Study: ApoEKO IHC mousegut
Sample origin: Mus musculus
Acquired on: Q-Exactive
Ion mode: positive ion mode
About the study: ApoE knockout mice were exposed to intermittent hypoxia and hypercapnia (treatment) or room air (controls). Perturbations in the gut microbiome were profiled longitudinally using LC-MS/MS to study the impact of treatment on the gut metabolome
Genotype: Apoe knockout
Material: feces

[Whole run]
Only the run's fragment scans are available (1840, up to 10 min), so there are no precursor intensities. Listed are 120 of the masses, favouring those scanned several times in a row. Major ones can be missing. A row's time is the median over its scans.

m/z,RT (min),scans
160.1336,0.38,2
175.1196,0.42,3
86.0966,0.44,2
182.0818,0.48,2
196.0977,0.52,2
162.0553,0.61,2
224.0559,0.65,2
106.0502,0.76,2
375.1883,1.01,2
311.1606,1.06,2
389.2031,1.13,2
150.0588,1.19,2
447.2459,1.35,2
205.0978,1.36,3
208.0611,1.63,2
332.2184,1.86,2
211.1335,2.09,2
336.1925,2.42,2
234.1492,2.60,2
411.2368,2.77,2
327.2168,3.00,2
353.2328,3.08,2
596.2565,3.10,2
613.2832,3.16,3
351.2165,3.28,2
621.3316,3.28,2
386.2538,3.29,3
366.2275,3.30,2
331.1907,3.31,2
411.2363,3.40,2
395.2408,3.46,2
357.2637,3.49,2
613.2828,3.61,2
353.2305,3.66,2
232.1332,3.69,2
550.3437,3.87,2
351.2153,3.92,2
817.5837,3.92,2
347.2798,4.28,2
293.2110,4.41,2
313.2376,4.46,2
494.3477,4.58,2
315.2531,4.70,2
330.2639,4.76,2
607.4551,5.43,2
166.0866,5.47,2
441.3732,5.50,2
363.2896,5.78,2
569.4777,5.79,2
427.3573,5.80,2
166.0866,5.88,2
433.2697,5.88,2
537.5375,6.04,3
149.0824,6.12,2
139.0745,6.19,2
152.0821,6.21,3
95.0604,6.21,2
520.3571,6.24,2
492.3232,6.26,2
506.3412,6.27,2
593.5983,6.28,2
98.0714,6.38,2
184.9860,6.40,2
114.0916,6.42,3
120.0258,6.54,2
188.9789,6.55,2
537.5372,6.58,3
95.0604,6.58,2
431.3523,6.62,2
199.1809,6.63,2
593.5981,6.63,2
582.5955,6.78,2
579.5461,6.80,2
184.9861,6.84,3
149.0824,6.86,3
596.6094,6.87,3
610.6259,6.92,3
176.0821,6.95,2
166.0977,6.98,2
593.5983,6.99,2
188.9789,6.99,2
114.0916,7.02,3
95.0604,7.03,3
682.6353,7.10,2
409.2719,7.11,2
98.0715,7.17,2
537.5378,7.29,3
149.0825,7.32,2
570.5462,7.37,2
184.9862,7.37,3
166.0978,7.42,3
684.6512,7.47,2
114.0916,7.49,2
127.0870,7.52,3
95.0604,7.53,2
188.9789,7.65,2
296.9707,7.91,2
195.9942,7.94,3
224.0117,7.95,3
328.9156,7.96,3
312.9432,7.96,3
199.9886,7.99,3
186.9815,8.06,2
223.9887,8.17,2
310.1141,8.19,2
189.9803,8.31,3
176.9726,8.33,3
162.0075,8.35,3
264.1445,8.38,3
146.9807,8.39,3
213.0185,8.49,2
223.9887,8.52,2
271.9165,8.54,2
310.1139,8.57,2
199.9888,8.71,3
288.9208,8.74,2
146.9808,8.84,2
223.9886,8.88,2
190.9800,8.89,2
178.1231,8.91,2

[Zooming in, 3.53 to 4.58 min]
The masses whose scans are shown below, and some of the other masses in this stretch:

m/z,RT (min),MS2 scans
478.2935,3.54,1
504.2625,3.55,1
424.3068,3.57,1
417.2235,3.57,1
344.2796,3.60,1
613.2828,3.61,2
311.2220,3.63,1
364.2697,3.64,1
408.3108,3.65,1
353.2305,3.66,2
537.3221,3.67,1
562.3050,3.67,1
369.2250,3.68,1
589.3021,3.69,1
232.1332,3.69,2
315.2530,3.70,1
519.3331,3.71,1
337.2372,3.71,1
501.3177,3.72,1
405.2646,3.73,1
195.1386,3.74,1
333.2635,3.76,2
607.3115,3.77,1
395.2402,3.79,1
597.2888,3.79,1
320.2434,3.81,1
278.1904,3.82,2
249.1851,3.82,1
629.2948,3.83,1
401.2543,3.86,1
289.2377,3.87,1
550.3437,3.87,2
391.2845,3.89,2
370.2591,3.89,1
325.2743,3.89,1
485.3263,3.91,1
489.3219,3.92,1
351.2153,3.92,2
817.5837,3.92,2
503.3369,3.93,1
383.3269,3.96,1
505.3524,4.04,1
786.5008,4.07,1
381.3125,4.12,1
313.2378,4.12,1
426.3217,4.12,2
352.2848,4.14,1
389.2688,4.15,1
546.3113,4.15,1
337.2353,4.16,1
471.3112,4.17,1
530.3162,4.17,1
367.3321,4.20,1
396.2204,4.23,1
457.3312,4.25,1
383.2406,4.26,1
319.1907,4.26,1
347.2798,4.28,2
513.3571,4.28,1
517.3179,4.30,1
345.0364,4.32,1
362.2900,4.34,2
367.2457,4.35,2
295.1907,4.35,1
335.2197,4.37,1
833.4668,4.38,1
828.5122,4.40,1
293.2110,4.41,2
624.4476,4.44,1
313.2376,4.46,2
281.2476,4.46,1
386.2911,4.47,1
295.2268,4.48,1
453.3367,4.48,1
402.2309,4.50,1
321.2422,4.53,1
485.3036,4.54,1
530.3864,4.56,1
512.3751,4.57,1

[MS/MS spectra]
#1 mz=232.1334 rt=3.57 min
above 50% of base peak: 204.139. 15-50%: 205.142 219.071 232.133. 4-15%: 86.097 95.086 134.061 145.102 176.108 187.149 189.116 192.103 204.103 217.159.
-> Ion formula C14H18NO2+; adduct and structure open.
Annotated peaks: m/z 86.097 C5H12N+; m/z 95.086 C7H11+; m/z 134.061 C8H8NO+; m/z 145.102 C11H13+; m/z 176.108 C11H14NO+; m/z 192.103 C11H14NO2+; m/z 204.103 C12H14NO2+; m/z 204.139 C13H18NO+; m/z 232.133 C14H18NO2+ precursor

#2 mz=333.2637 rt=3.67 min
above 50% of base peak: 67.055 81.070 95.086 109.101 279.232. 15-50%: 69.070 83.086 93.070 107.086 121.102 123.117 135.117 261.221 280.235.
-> Level 3: related to the [M+H]+ ion of 13,14-dihydro Prostaglandin F1-alpha, CCCCCC(O)CCC1C(O)CC(O)C1CCCCCCC(=O)O, with -C2H2 (-26.0157 Da). So [M+H]+ of C18H36O5. Likely change: C2H2 fewer. Treat the relationship as a lead only.
Annotated peaks: m/z 67.055 C5H7+; m/z 69.070 C5H9+; m/z 81.070 C6H9+; m/z 83.086 C6H11+; m/z 93.070 C7H9+; m/z 95.086 C7H11+; m/z 107.086 C8H11+; m/z 109.101 C8H13+; m/z 123.117 C9H15+; m/z 135.117 C10H15+; m/z 261.221 C18H29O+; m/z 279.232 C18H31O2+

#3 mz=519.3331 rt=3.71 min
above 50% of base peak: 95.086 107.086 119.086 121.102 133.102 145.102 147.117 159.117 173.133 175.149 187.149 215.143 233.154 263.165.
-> Low-mass fragments fit 173.133 C13H17+, 159.117 C12H15+, 147.117 C11H15+, 145.102 C11H13+, 133.102 C10H13+, 119.086 C9H11+, 107.086 C8H11+, 95.086 C7H11+.

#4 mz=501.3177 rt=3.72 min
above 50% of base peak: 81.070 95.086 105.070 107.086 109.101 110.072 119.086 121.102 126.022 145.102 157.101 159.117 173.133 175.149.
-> Ranked ion formulas (unconfirmed): C25H45N2O8+, score 0.49. Low-mass fragments fit 173.133 C13H17+, 159.117 C12H15+, 157.101 C12H13+, 145.102 C11H13+, 119.086 C9H11+, 110.072 C5H8N3+, 109.101 C8H13+, 107.086 C8H11+, 105.070 C8H9+, 95.086 C7H11+, 81.070 C6H9+. Possible markers: 110.072 (histidine immonium).

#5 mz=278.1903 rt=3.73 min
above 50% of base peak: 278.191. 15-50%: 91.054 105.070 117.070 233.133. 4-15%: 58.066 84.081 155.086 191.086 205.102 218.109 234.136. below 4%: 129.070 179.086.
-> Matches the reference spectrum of Amitriptyline. Formula C20H23N, ion [M+H]+, structure CN(C)CCC=C1c2ccccc2CCc2ccccc21. Compound class: Benzenoids > Dibenzocycloheptenes.
Annotated peaks: m/z 58.066 C3H8N+ dimethyliminium; m/z 84.081 C5H10N+; m/z 91.054 C7H7+ benzyl/tropylium; m/z 105.070 C8H9+; m/z 117.070 C9H9+; m/z 129.070 C10H9+; m/z 155.086 C12H11+; m/z 179.086 C14H11+; m/z 191.086 C15H11+; m/z 205.102 C16H13+ (piece *C=C1c2ccccc2CCc2ccccc21); m/z 218.109 C17H14+•; m/z 233.133 C18H17+; m/z 278.191 C20H24N+ precursor

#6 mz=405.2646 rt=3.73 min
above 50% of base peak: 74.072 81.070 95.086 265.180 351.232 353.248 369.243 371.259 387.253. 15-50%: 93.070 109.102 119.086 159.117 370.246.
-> Best ion formula, uncertain: C24H37O5+. Likely class: Steroids and steroid derivatives.
Chance of each structure for C24H36O5 [M+H]+: 2beta,3beta-Dihydroxy-6-oxo-5alpha-chol-7-en-24-oic acid, CC(CCC(=O)O)C1CCC2C3=CC(=O)C4CC(O)C(O)CC4(C)C3CCC21C: 0.07; 3a-7,12-diketo-cholanic-acid, CC(CCC(=O)O)C1CCC2C3C(=O)CC4CC(O)CCC4(C)C3CC(=O)C12C: 0.03; none of these: 0.90
Annotated peaks: m/z 81.070 C6H9+; m/z 93.070 C7H9+; m/z 95.086 C7H11+; m/z 109.102 C8H13+; m/z 119.086 C9H11+; m/z 159.117 C12H15+; m/z 265.180 C16H25O3+; m/z 351.232 C24H31O2+; m/z 369.243 C24H33O3+; m/z 387.253 C24H35O4+

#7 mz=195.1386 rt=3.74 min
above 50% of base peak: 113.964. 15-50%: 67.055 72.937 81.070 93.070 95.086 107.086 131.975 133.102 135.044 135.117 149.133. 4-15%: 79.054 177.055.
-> Ion formula C12H19O2+; adduct and structure open.
Annotated peaks: m/z 67.055 C5H7+; m/z 79.054 C6H7+; m/z 81.070 C6H9+; m/z 93.070 C7H9+; m/z 95.086 C7H11+; m/z 107.086 C8H11+; m/z 133.102 C10H13+; m/z 135.117 C10H15+; m/z 149.133 C11H17+

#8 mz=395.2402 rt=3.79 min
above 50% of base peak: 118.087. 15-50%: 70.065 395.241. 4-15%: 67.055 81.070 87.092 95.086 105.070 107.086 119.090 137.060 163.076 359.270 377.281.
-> Ranked ion formulas (unconfirmed): C18H31N6O4+, score 0.81. The first would be C18H30N6O4 as [M+H]+. Assuming C18H31N6O4+: assigned product ions: 163.076 C10H11O2+, 137.060 C8H9O2+, 118.087 C5H12NO2+, 107.086 C8H11+, 105.070 C8H9+, 95.086 C7H11+, 87.092 C4H11N2+, 81.070 C6H9+, 70.065 C4H8N+, 67.055 C5H7+.

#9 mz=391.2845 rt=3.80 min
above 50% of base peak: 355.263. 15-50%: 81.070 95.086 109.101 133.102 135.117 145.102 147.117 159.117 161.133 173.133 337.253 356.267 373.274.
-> C24H39O4+; most likely C24H40O5 as [M+H-H2O]+. No structure assigned. Likely class: Steroids and steroid derivatives.
Chance of each structure: 3alpha,12alpha-Dihydroxy-5beta-chol-8-en-24-oic Acid, CC(CCC(=O)O)C1CCC2C3=C(CC(O)C21C)C1(C)CCC(O)CC1CC3 as [M+H]+: 0.16; cholic acid, CC(CCC(=O)O)C1CCC2C3C(O)CC4CC(O)CCC4(C)C3CC(O)C12C as [M+H-H2O]+: 0.10; avicholic acid, CC(CCC(=O)O)C1C(O)CC2C3C(O)CC4CC(O)CCC4(C)C3CCC21C as [M+H-H2O]+: 0.03; none of these: 0.71
Annotated peaks: m/z 81.070 C6H9+; m/z 95.086 C7H11+; m/z 109.101 C8H13+; m/z 133.102 C10H13+; m/z 135.117 C10H15+; m/z 145.102 C11H13+; m/z 147.117 C11H15+; m/z 159.117 C12H15+; m/z 161.133 C12H17+; m/z 173.133 C13H17+; m/z 337.253 C24H33O+; m/z 355.263 C24H35O2+; m/z 373.274 C24H37O3+

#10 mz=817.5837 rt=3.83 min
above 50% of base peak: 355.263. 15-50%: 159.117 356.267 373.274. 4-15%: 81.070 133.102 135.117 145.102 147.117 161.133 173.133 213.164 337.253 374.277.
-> Ion formula C48H81O10+; adduct and structure open. Likely class: Steroids and steroid derivatives.
Annotated peaks: m/z 81.070 C6H9+; m/z 133.102 C10H13+; m/z 135.117 C10H15+; m/z 145.102 C11H13+; m/z 147.117 C11H15+; m/z 159.117 C12H15+; m/z 161.133 C12H17+; m/z 173.133 C13H17+; m/z 213.164 C16H21+; m/z 337.253 C24H33O+; m/z 355.263 C24H35O2+; m/z 373.274 C24H37O3+

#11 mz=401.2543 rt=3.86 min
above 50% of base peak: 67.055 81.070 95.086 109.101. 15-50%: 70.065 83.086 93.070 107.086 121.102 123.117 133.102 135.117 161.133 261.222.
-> Low-mass fragments fit 161.133 C12H17+, 135.117 C10H15+, 133.102 C10H13+, 123.117 C9H15+, 109.101 C8H13+, 107.086 C8H11+, 95.086 C7H11+, 93.070 C7H9+, 83.086 C6H11+, 81.070 C6H9+, 70.065 C4H8N+, 67.055 C5H7+. Possible markers: 70.065 (proline immonium).

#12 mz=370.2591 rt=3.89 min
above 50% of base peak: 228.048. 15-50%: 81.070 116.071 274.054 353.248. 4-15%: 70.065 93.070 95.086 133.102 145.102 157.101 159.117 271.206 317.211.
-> C20H36NO5+; most likely C20H32O5 as [M+NH4]+. No structure assigned.
Annotated peaks: m/z 81.070 C6H9+; m/z 93.070 C7H9+; m/z 95.086 C7H11+; m/z 133.102 C10H13+; m/z 145.102 C11H13+; m/z 157.101 C12H13+; m/z 159.117 C12H15+; m/z 271.206 C19H27O+; m/z 317.211 C20H29O3+

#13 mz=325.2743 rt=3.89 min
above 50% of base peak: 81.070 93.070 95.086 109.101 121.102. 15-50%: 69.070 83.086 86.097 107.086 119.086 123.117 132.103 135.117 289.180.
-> Low-mass fragments fit 135.117 C10H15+, 123.117 C9H15+, 119.086 C9H11+, 109.101 C8H13+, 107.086 C8H11+, 95.086 C7H11+, 93.070 C7H9+, 86.097 C5H12N+, 83.086 C6H11+, 81.070 C6H9+, 69.070 C5H9+. Possible markers: 86.097 (leucine or isoleucine immonium).

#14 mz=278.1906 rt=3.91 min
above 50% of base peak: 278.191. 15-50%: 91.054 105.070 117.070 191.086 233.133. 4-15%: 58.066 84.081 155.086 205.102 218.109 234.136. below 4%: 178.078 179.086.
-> Amitriptyline, C20H23N, [M+H]+, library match (level 2). SMILES CN(C)CCC=C1c2ccccc2CCc2ccccc21. (Benzenoids / Dibenzocycloheptenes).
Annotated peaks: m/z 58.066 C3H8N+ dimethyliminium; m/z 84.081 C5H10N+; m/z 91.054 C7H7+ benzyl/tropylium; m/z 105.070 C8H9+; m/z 117.070 C9H9+; m/z 155.086 C12H11+; m/z 179.086 C14H11+; m/z 191.086 C15H11+; m/z 205.102 C16H13+ (piece *C=C1c2ccccc2CCc2ccccc21); m/z 218.109 C17H14+•; m/z 233.133 C18H17+; m/z 278.191 C20H24N+ precursor

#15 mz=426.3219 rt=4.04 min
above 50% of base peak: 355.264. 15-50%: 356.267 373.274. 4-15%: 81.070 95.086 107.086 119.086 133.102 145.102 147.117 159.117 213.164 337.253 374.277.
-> cholic acid, C24H40O5, [M+NH4]+, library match (level 2). SMILES CC(CCC(=O)O)C1CCC2C3C(O)CC4CC(O)CCC4(C)C3CC(O)C12C. (Lipids and lipid-like molecules / Steroids and steroid derivatives).
Annotated peaks: m/z 81.070 C6H9+; m/z 95.086 C7H11+; m/z 107.086 C8H11+; m/z 119.086 C9H11+; m/z 133.102 C10H13+; m/z 145.102 C11H13+; m/z 147.117 C11H15+; m/z 159.117 C12H15+; m/z 213.164 C16H21+; m/z 337.253 C24H33O+; m/z 355.264 C24H35O2+; m/z 373.274 C24H37O3+

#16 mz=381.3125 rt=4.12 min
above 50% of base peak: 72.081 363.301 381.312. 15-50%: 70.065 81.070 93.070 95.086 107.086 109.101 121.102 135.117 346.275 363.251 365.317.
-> C22H41N2O3+; most likely C22H40N2O3 as [M+H]+. No structure assigned.
Chance of each structure for C22H40N2O3 [M+H]+: CCCCCC(O)C=CC1CCC(=O)C1CCCCC(=O)NCCCCN (in silico): 0.10; none of these: 0.90
Annotated peaks: m/z 70.065 C4H8N+; m/z 72.081 C4H10N+; m/z 81.070 C6H9+; m/z 93.070 C7H9+; m/z 95.086 C7H11+; m/z 107.086 C8H11+; m/z 109.101 C8H13+; m/z 135.117 C10H15+; m/z 346.275 C22H36NO2+; m/z 363.301 C22H39N2O2+; m/z 381.312 C22H41N2O3+ precursor

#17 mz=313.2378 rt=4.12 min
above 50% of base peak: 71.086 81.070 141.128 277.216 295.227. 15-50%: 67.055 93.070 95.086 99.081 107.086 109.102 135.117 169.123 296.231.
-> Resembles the [M+H-H2O]+ spectrum of 8-hydroxy-8-(3-octyloxiran-2-yl)octanoic acid (CCCCCCCCC1OC1C(O)CCCCCCC(=O)O, m/z 297.2424); the precursor differs by +O. That gives C18H33O4+. The link is tentative.
Annotated peaks: m/z 67.055 C5H7+; m/z 71.086 C5H11+; m/z 81.070 C6H9+; m/z 93.070 C7H9+; m/z 95.086 C7H11+; m/z 99.081 C6H11O+; m/z 107.086 C8H11+; m/z 109.102 C8H13+; m/z 135.117 C10H15+; m/z 141.128 C9H17O+; m/z 277.216 C18H29O2+; m/z 295.227 C18H31O3+

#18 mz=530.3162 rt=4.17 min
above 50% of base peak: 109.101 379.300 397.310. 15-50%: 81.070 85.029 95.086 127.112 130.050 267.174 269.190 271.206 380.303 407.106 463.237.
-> Low-mass fragments fit 130.050 C5H8NO3+, 127.112 C8H15O+, 109.101 C8H13+, 95.086 C7H11+, 85.029 C4H5O2+, 81.070 C6H9+.

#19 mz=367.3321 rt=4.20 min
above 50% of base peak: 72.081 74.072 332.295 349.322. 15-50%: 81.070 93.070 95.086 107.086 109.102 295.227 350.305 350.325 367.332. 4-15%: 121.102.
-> A weak lead: FA 18:2;O amide of putrescine, C22H42N2O2, [M+H]+.
Annotated peaks: m/z 72.081 C4H10N+; m/z 81.070 C6H9+; m/z 93.070 C7H9+; m/z 95.086 C7H11+; m/z 107.086 C8H11+; m/z 109.102 C8H13+; m/z 332.295 C22H38NO+; m/z 349.322 C22H41N2O+; m/z 350.305 C22H40NO2+; m/z 367.332 C22H43N2O2+ precursor

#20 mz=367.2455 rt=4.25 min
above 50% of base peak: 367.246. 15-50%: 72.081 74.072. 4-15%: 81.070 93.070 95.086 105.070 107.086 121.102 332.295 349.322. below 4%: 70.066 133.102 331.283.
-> Low-mass fragments fit 133.102 C10H13+, 107.086 C8H11+, 105.070 C8H9+, 95.086 C7H11+, 93.070 C7H9+, 81.070 C6H9+, 74.072 C2H8N3+, 72.081 C4H10N+, 70.066 C4H8N+. Possible markers: 70.066 (proline immonium).

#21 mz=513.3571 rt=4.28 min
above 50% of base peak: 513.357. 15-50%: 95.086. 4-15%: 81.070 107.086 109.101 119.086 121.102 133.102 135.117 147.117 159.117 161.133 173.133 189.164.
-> Low-mass fragments fit 173.133 C13H17+, 161.133 C12H17+, 159.117 C12H15+, 147.117 C11H15+, 135.117 C10H15+, 133.102 C10H13+, 119.086 C9H11+, 109.101 C8H13+, 107.086 C8H11+, 95.086 C7H11+, 81.070 C6H9+.

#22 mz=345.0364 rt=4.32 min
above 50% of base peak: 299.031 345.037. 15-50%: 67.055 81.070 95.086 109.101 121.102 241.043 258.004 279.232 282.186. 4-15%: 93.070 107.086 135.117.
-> C16H13N2O3S2+; most likely C16H12N2O3S2 as [M+H]+. No structure assigned.

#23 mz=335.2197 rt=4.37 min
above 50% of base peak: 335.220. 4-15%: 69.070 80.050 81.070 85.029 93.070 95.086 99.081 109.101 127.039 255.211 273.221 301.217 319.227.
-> Best ion formula, uncertain: C18H32NaO4+. A better scan would help confirm this.
Annotated peaks: m/z 69.070 C5H9+; m/z 81.070 C6H9+; m/z 85.029 C4H5O2+; m/z 93.070 C7H9+; m/z 95.086 C7H11+; m/z 99.081 C6H11O+; m/z 109.101 C8H13+; m/z 127.039 C6H7O3+; m/z 335.220 C18H32NaO4+ precursor

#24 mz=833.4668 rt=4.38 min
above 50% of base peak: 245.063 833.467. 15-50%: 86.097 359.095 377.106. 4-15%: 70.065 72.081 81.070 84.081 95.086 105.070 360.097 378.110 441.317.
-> Low-mass fragments fit 105.070 C8H9+, 95.086 C7H11+, 86.097 C5H12N+, 84.081 C5H10N+, 81.070 C6H9+, 72.081 C4H10N+, 70.065 C4H8N+. Possible markers: 86.097 (leucine or isoleucine immonium), 70.065 (proline immonium).

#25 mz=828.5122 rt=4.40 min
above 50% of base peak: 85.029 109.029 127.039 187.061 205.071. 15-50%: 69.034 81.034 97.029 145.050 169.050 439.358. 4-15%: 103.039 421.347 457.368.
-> C43H74NO14+; most likely C43H70O14 as [M+NH4]+. No structure assigned. Likely class: Prenol lipids.
Annotated peaks: m/z 69.034 C4H5O+; m/z 81.034 C5H5O+; m/z 85.029 C4H5O2+; m/z 97.029 C5H5O2+; m/z 103.039 C4H7O3+; m/z 109.029 C6H5O2+; m/z 127.039 C6H7O3+; m/z 145.050 C6H9O4+; m/z 169.050 C8H9O4+; m/z 187.061 C8H11O5+; m/z 205.071 C8H13O6+; m/z 421.347 C30H45O+; m/z 439.358 C30H47O2+; m/z 457.368 C30H49O3+

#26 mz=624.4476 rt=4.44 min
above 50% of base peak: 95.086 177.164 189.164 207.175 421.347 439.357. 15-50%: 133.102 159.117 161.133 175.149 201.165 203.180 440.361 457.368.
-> Ion formula C35H62NO8+; adduct and structure open. Likely class: Prenol lipids.
Annotated peaks: m/z 95.086 C7H11+; m/z 133.102 C10H13+; m/z 159.117 C12H15+; m/z 161.133 C12H17+; m/z 175.149 C13H19+; m/z 177.164 C13H21+; m/z 189.164 C14H21+; m/z 201.165 C15H21+; m/z 203.180 C15H23+; m/z 207.175 C14H23O+; m/z 457.368 C30H49O3+

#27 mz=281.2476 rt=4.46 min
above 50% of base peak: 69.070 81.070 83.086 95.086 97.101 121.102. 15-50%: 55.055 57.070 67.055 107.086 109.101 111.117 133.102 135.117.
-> Ion formula C18H33O2+; adduct and structure open. Likely class: Fatty Acyls.
Annotated peaks: m/z 55.055 C4H7+; m/z 57.070 C4H9+; m/z 67.055 C5H7+; m/z 69.070 C5H9+; m/z 81.070 C6H9+; m/z 83.086 C6H11+; m/z 95.086 C7H11+; m/z 97.101 C7H13+; m/z 107.086 C8H11+; m/z 109.101 C8H13+; m/z 111.117 C8H15+; m/z 133.102 C10H13+; m/z 135.117 C10H15+

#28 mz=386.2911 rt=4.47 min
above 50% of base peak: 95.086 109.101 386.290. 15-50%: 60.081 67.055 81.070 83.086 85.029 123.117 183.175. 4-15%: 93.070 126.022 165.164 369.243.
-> Best ion formula, uncertain: C21H40NO5+.
Annotated peaks: m/z 60.081 C3H10N+; m/z 67.055 C5H7+; m/z 81.070 C6H9+; m/z 83.086 C6H11+; m/z 85.029 C4H5O2+; m/z 93.070 C7H9+; m/z 95.086 C7H11+; m/z 109.101 C8H13+; m/z 123.117 C9H15+; m/z 165.164 C12H21+; m/z 183.175 C12H23O+; m/z 386.290 C21H40NO5+ precursor

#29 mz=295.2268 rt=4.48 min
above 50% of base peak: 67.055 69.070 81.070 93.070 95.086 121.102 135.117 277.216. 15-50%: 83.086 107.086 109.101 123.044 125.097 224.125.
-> Ion formula C18H31O3+; adduct and structure open.
Annotated peaks: m/z 67.055 C5H7+; m/z 69.070 C5H9+; m/z 81.070 C6H9+; m/z 83.086 C6H11+; m/z 93.070 C7H9+; m/z 95.086 C7H11+; m/z 107.086 C8H11+; m/z 109.101 C8H13+; m/z 123.044 C7H7O2+; m/z 125.097 C8H13O+; m/z 135.117 C10H15+; m/z 277.216 C18H29O2+

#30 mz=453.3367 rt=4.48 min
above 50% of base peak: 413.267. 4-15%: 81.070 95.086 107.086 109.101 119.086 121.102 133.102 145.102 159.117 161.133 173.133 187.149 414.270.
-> Ion formula C30H45O3+; adduct and structure open. Some main peaks are unassigned, so the spectrum may be mixed.

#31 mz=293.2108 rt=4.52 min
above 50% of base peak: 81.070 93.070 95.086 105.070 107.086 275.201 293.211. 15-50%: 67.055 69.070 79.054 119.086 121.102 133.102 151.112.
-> Ion formula C18H29O3+; adduct and structure open. Likely class: Fatty Acyls.
Annotated peaks: m/z 67.055 C5H7+; m/z 69.070 C5H9+; m/z 79.054 C6H7+; m/z 81.070 C6H9+; m/z 93.070 C7H9+; m/z 95.086 C7H11+; m/z 105.070 C8H9+; m/z 107.086 C8H11+; m/z 119.086 C9H11+; m/z 133.102 C10H13+; m/z 151.112 C10H15O+; m/z 275.201 C18H27O2+; m/z 293.211 C18H29O3+ precursor

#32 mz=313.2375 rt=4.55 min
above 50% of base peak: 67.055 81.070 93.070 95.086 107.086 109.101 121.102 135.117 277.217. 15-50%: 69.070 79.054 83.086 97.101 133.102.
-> Level 3: related to FA 18:2;O, with +O (+15.9949 Da). That gives C18H32O4 ([M+H]+). Likely change: an extra oxygen (hydroxylated or oxidized form). The scaffold is a hypothesis.
Annotated peaks: m/z 67.055 C5H7+; m/z 69.070 C5H9+; m/z 79.054 C6H7+; m/z 81.070 C6H9+; m/z 83.086 C6H11+; m/z 93.070 C7H9+; m/z 95.086 C7H11+; m/z 97.101 C7H13+; m/z 107.086 C8H11+; m/z 109.101 C8H13+; m/z 133.102 C10H13+; m/z 135.117 C10H15+; m/z 277.217 C18H29O2+

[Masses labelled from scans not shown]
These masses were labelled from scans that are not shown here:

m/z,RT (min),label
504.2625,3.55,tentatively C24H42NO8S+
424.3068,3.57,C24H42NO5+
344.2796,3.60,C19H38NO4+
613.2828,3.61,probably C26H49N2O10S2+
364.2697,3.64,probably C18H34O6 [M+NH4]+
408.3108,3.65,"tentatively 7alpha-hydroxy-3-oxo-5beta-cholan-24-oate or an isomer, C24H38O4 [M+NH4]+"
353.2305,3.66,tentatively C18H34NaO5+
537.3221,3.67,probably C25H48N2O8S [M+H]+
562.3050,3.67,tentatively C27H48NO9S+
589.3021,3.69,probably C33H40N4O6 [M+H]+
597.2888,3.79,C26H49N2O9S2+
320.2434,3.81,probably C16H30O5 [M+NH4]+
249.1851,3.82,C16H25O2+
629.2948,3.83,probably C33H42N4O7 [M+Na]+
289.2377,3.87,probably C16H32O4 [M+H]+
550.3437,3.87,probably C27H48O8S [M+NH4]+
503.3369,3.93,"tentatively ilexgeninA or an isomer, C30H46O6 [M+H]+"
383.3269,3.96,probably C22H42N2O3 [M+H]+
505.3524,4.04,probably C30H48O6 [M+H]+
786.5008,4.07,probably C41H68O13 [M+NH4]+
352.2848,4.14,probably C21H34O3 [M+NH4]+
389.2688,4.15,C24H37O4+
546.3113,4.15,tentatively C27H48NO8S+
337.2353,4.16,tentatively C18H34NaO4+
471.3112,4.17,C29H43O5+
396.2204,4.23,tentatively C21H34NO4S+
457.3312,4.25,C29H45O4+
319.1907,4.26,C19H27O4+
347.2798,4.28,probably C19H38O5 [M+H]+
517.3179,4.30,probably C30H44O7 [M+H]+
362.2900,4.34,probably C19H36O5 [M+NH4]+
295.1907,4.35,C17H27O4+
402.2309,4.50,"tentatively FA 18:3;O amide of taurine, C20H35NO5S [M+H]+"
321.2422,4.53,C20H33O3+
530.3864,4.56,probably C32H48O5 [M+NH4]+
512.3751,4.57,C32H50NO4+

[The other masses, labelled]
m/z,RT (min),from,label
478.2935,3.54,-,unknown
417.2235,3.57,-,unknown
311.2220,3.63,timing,probably [M+H-2H2O]+ of the molecule that gives 364.2697 (C18H34O6)
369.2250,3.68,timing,probably [M+Na]+ of the molecule that gives 364.2697 (C18H34O6)
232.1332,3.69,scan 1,C14H18NO2+
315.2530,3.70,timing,probably [M+H-H2O]+ of the molecule that gives 333.2635 (C18H36O5)
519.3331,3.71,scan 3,unknown
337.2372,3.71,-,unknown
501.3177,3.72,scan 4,unknown
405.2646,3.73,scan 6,tentatively C24H37O5+
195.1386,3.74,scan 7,C12H19O2+
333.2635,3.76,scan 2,probably C18H36O5 [M+H]+
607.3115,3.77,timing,probably [M+H]+ of the molecule that gives 629.2948 (C33H42N4O7)
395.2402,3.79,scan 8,unknown
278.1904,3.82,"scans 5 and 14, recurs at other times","putatively Amitriptyline, C20H23N [M+H]+ (perhaps background, or a peak's tail)"
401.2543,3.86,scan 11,unknown
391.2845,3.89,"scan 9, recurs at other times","probably C24H40O5 [M+H-H2O]+ (perhaps background, or a peak's tail)"
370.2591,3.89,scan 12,probably C20H32O5 [M+NH4]+
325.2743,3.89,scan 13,unknown
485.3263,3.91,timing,probably [M+H-H2O]+ of the molecule that gives 503.3369 (tentatively ilexgeninA or an isomer)
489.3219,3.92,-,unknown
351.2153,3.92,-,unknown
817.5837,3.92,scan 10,C48H81O10+
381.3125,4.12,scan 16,probably C22H40N2O3 [M+H]+
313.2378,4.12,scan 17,C18H33O4+
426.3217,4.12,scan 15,"putatively cholic acid, C24H40O5 [M+NH4]+"
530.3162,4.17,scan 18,unknown
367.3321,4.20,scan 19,"tentatively FA 18:2;O amide of putrescine, C22H42N2O2 [M+H]+"
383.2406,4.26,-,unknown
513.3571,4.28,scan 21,unknown
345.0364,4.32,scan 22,probably C16H12N2O3S2 [M+H]+
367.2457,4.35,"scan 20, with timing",probably [M+Na]+ of the molecule that gives 362.2900 (C19H36O5)
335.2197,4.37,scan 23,tentatively C18H32NaO4+
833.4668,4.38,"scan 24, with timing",probably [M+Na]+ of the molecule that gives 828.5122 (C43H70O14)
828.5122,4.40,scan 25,probably C43H70O14 [M+NH4]+
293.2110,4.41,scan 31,C18H29O3+
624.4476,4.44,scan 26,C35H62NO8+
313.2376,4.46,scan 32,probably C18H32O4 [M+H]+
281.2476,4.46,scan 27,C18H33O2+
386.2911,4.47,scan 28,tentatively C21H40NO5+
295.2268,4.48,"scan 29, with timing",probably [M+H-H2O]+ of the molecule that gives 313.2376 (C18H32O4)
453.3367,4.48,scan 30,probably C30H45O3+ (the spectrum may be mixed)
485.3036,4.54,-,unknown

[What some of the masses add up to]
- At 3.64 min, 3 masses probably come from one molecule, C18H34O6: 364.2697 [M+NH4]+, 369.2250 [M+Na]+ and 311.2220 [M+H-2H2O]+.
- At 3.76 min, 2 masses probably come from one molecule, C18H36O5: 333.2635 [M+H]+ and 315.2530 [M+H-H2O]+.
- At 3.83 min, 2 masses probably come from one molecule, C33H42N4O7: 629.2948 [M+Na]+ and 607.3115 [M+H]+.
- At 3.93 min, 2 masses probably come from one molecule, tentatively ilexgeninA or an isomer (C30H46O6): 503.3369 [M+H]+ and 485.3263 [M+H-H2O]+.
- At 4.34 min, 2 masses probably come from one molecule, C19H36O5: 362.2900 [M+NH4]+ and 367.2457 [M+Na]+.
- At 4.40 min, 2 masses probably come from one molecule, C43H70O14: 828.5122 [M+NH4]+ and 833.4668 [M+Na]+.
- At 4.46 min, 2 masses probably come from one molecule, C18H32O4: 313.2376 [M+H]+ and 295.2268 [M+H-H2O]+.